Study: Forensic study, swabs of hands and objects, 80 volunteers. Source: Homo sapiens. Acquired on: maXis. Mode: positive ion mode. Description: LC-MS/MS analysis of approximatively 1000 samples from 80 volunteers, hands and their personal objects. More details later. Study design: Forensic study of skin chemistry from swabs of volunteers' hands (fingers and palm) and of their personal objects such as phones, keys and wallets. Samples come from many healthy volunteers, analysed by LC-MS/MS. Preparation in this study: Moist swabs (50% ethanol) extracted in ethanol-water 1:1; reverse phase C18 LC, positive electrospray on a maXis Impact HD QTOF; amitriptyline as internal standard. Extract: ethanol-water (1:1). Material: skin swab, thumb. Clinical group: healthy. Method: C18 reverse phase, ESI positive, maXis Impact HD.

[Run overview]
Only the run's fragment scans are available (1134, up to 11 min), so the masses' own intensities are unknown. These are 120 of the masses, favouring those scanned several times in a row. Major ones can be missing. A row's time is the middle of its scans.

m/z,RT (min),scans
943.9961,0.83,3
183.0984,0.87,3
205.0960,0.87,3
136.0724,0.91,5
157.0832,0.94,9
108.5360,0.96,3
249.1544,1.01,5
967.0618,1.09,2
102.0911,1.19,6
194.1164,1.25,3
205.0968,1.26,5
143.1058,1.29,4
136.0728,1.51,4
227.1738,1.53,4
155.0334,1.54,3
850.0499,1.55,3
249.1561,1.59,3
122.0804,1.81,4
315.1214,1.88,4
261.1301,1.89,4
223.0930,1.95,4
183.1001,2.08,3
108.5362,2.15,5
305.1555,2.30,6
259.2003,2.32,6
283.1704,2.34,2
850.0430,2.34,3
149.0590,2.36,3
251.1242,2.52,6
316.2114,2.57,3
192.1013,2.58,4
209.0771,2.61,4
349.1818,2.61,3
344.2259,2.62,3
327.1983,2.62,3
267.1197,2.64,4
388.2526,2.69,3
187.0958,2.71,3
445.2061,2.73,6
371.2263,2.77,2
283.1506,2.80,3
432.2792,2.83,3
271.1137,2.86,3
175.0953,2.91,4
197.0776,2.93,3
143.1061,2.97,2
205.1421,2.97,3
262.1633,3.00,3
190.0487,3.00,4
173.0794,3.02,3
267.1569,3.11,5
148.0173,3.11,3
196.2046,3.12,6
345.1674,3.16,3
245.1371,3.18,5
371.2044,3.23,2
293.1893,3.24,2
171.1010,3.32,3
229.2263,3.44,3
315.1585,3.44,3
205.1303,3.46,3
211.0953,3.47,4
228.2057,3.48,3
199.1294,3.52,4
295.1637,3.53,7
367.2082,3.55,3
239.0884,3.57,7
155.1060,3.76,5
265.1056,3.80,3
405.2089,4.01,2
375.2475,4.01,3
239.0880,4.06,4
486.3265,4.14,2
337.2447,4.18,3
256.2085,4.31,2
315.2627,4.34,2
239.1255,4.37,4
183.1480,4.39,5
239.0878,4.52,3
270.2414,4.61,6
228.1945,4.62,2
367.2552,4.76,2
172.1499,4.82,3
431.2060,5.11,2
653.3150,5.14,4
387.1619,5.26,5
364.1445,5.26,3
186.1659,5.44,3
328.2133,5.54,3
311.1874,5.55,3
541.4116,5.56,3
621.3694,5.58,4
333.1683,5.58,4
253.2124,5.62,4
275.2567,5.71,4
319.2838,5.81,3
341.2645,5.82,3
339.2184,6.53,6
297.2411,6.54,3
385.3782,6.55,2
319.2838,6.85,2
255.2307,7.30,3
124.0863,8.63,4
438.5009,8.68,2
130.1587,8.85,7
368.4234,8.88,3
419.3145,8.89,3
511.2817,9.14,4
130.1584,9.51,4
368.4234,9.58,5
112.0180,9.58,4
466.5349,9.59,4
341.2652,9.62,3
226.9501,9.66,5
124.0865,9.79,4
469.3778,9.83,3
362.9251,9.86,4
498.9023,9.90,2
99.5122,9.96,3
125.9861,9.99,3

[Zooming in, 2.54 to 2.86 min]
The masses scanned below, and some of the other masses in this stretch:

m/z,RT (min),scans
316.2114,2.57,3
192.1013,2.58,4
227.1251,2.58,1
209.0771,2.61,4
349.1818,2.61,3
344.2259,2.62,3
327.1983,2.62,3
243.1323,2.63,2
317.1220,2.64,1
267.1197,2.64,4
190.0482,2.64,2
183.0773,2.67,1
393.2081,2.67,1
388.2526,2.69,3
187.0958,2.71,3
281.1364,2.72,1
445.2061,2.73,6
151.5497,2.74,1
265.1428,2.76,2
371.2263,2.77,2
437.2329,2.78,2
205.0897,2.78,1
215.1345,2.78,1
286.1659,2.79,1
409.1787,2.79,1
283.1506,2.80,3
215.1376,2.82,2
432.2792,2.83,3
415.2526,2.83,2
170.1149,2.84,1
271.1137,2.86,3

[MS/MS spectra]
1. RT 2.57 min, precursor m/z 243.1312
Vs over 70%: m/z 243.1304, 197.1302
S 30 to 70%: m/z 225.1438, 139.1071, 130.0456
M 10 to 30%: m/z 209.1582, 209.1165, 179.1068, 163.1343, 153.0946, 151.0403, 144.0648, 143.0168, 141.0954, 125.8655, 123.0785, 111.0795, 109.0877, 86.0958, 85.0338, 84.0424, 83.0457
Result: Small ions: 86.0958 C5H12N+. Often a marker: 86.0958 (leucine or isoleucine immonium); isomers are possible. Formula: undetermined. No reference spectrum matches.

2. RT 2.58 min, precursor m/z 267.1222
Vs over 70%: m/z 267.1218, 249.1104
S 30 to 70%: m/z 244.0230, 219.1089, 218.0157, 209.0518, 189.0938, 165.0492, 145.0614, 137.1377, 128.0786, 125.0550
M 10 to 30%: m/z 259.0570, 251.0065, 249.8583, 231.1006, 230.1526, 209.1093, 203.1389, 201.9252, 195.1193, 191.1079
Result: Best ion formula, uncertain: C14H19O5+. Much of the strong signal is not assigned to this ion.

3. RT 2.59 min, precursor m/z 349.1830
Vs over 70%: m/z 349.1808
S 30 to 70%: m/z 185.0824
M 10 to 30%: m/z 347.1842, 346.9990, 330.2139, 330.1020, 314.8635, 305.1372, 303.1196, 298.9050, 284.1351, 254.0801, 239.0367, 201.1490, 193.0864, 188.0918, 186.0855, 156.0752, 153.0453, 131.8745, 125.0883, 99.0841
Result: Composition C14H30NaO8+; not identified further. This ion alone may not settle the call. Much of the strong signal is not assigned to this ion.

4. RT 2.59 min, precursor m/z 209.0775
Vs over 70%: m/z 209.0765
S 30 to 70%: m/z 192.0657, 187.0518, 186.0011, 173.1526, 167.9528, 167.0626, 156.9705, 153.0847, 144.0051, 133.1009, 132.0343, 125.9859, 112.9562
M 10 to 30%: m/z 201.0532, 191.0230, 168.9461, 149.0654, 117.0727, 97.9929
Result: Best ion formula, uncertain: C9H14NaO4+. This ion alone may not settle the call. Much of the strong signal is not assigned to this ion.

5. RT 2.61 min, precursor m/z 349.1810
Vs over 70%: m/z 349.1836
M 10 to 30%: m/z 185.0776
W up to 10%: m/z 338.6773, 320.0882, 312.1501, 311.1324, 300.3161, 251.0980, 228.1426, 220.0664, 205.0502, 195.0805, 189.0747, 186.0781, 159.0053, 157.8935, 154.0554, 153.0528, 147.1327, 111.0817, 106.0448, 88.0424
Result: Best ion formula, uncertain: C14H30NaO8+. This ion alone may not settle the call.

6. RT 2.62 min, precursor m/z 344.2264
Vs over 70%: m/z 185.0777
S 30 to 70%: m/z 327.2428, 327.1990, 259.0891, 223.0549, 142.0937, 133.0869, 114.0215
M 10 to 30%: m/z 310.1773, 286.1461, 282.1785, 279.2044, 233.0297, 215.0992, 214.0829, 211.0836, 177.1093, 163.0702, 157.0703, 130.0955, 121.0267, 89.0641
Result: Composition C14H34NO8+; not identified further. This scan alone may not settle the call. Much of the strong signal is not assigned to this ion.

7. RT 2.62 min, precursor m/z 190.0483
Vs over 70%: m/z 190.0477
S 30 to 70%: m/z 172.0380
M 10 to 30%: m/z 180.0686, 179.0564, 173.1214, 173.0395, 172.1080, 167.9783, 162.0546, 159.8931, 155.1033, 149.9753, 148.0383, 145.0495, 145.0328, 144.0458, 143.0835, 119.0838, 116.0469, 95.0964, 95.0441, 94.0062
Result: Precursor loses H2O to 172.0380, CO to 162.0546, C2H2O to 148.0383, C2H2O3 to 116.0469. Formula: undetermined. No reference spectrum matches.

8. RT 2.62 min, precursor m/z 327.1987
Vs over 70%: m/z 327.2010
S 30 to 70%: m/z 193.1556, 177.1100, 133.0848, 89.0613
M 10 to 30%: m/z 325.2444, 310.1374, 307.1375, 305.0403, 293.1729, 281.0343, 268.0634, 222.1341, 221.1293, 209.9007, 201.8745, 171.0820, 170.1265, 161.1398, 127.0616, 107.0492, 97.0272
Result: Best ion formula, uncertain: C14H31O8+. This scan alone may not settle the call. Much of the strong signal is not assigned to this ion.

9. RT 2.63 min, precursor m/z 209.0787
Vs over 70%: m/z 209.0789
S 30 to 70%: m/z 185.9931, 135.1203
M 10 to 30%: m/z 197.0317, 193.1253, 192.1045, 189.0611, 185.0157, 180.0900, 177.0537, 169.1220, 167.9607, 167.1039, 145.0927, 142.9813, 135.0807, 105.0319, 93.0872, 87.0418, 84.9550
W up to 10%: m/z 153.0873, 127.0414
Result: Best ion formula, uncertain: C9H14NaO4+. This ion alone may not settle the call. Much of the strong signal is not assigned to this ion.

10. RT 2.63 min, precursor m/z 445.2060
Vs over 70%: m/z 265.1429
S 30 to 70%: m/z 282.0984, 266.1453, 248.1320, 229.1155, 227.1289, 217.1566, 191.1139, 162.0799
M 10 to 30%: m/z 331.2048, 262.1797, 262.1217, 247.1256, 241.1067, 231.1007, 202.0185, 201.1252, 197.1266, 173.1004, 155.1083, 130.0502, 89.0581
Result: Best ion formula, uncertain: C21H33O10+. This scan alone may not settle the call. Much of the strong signal is not assigned to this ion.

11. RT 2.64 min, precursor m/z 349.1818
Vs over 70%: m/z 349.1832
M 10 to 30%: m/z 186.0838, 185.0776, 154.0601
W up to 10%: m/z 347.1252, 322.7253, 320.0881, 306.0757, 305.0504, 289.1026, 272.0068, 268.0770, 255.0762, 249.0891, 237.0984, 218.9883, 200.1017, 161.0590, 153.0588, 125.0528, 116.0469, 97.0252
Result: Best ion formula, uncertain: C14H30NaO8+. This ion alone may not settle the call.

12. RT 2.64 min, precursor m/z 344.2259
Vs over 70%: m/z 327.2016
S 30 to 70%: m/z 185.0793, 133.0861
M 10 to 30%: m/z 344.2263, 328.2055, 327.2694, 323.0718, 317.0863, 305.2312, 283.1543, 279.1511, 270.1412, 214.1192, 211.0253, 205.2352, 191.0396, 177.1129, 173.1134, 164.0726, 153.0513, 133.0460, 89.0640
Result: Best ion formula, uncertain: C14H34NO8+. This scan alone may not settle the call. Much of the strong signal is not assigned to this ion.

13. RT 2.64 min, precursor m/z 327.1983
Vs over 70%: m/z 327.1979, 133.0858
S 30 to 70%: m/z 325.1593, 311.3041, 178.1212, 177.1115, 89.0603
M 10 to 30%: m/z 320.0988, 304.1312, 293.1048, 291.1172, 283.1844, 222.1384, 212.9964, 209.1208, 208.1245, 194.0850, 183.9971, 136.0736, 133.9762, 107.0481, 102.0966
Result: Best ion formula, uncertain: C14H31O8+. This scan alone may not settle the call. Much of the strong signal is not assigned to this ion.

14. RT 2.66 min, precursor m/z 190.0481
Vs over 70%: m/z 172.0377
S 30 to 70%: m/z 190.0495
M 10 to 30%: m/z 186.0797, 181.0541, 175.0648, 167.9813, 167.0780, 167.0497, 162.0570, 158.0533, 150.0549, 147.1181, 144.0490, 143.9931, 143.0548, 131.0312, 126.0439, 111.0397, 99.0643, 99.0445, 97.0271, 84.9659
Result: Best ion formula, uncertain: C10H8NO3+. This scan alone may not settle the call. Much of the strong signal is not assigned to this ion.

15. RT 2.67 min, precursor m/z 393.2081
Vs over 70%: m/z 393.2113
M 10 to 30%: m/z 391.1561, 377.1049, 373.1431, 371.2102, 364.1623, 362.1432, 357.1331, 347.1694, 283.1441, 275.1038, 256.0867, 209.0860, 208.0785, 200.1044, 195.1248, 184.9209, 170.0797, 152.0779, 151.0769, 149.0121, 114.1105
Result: Best ion formula, uncertain: C16H34NaO9+. This ion alone may not settle the call. Much of the strong signal is not assigned to this ion.

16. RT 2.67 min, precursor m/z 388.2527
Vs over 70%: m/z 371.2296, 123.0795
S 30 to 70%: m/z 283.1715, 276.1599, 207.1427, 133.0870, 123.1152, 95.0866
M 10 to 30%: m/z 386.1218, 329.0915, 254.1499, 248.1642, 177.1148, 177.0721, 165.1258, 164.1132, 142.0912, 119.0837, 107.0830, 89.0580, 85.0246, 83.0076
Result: Best ion formula, uncertain: C16H38NO9+. This scan alone may not settle the call. Much of the strong signal is not assigned to this ion.

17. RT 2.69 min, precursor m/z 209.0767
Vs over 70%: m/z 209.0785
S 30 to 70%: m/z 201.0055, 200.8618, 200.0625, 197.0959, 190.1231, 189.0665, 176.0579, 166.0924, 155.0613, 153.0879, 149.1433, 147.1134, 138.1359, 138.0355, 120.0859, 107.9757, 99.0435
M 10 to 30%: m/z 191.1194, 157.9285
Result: Best ion formula, uncertain: C9H14NaO4+. This ion alone may not settle the call. Much of the strong signal is not assigned to this ion.

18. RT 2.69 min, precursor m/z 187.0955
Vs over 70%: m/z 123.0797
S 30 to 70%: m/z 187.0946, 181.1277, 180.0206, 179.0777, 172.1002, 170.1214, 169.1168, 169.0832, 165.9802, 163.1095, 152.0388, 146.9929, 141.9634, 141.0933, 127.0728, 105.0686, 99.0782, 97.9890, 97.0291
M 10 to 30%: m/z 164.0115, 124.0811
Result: Best ion formula, uncertain: C9H15O4+. Much of the strong signal is not assigned to this ion.

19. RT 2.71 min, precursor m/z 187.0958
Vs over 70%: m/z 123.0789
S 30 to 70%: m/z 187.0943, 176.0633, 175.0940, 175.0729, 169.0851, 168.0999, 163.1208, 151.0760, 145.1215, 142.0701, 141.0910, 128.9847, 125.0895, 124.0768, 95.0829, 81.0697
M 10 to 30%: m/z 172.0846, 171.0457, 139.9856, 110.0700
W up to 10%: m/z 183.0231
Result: Likely formula C9H14O4 ([M+H]+, ion C9H15O4+). Much of the strong signal is not assigned to this ion.

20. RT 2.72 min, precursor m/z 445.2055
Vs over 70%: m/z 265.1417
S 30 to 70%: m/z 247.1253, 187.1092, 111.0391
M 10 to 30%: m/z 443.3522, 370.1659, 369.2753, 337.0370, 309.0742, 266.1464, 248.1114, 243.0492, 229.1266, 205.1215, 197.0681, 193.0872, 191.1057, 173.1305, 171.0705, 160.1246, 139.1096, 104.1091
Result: Best ion formula, uncertain: C21H33O10+. This scan alone may not settle the call. Much of the strong signal is not assigned to this ion.

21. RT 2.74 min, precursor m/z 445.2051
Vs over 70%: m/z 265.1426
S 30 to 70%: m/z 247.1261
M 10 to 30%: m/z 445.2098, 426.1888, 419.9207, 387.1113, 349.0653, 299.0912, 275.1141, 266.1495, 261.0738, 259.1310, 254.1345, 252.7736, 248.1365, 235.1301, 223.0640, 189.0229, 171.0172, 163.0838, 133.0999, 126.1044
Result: Best ion formula, uncertain: C21H33O10+. Much of the strong signal is not assigned to this ion.

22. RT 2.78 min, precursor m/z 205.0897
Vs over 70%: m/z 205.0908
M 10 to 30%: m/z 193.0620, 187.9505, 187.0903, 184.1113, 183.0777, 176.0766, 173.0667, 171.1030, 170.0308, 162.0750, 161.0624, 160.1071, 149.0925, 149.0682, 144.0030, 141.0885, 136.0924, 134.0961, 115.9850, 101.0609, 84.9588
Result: Precursor loses H2S to 171.1030. Small ions: 134.0961 C9H12N+. Formula: undetermined. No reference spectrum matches.

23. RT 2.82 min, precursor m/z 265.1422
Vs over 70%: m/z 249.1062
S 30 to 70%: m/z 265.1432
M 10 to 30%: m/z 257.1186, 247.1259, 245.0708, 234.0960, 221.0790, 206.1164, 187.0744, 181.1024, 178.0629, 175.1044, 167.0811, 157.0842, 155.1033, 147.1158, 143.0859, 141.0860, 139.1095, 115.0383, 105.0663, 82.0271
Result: Likely formula C15H20O4 ([M+H]+, ion C15H21O4+). Much of the strong signal is not assigned to this ion.

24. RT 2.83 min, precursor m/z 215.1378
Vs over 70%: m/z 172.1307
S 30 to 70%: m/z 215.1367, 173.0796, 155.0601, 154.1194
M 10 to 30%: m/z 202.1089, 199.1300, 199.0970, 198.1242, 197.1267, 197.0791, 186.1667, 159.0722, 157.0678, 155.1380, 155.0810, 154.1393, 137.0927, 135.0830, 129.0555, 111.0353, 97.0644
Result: Best ion formula, uncertain: C10H19N2O3+. Much of the strong signal is not assigned to this ion.

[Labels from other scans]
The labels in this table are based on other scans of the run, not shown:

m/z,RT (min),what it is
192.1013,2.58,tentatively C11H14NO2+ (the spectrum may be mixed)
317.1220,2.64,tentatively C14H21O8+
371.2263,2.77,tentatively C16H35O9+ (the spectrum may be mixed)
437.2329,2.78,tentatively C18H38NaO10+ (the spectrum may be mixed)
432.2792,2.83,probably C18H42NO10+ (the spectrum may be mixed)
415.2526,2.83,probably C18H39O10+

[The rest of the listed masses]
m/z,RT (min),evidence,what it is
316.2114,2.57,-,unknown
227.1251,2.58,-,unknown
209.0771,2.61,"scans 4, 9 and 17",tentatively C9H14NaO4+ (the spectrum may be mixed)
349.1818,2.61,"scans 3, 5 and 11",probably C14H30NaO8+ (the spectrum may be mixed)
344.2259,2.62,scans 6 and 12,probably C14H34NO8+ (the spectrum may be mixed)
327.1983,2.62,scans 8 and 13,tentatively C14H31O8+ (the spectrum may be mixed)
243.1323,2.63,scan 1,unknown
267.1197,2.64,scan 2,tentatively C14H19O5+ (the spectrum may be mixed)
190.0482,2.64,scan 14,tentatively C10H8NO3+ (the spectrum may be mixed)
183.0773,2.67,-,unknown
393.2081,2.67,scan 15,tentatively C16H34NaO9+ (the spectrum may be mixed)
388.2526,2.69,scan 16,tentatively C16H38NO9+ (the spectrum may be mixed)
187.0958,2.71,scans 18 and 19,probably C9H14O4 [M+H]+ (the spectrum may be mixed)
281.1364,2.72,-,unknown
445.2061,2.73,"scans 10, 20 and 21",tentatively C21H33O10+ (the spectrum may be mixed)
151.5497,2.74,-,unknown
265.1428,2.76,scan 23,probably C15H20O4 [M+H]+ (the spectrum may be mixed)
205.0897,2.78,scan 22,unknown
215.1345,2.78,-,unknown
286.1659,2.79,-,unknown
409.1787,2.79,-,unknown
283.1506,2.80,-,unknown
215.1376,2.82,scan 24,tentatively C10H19N2O3+ (the spectrum may be mixed)
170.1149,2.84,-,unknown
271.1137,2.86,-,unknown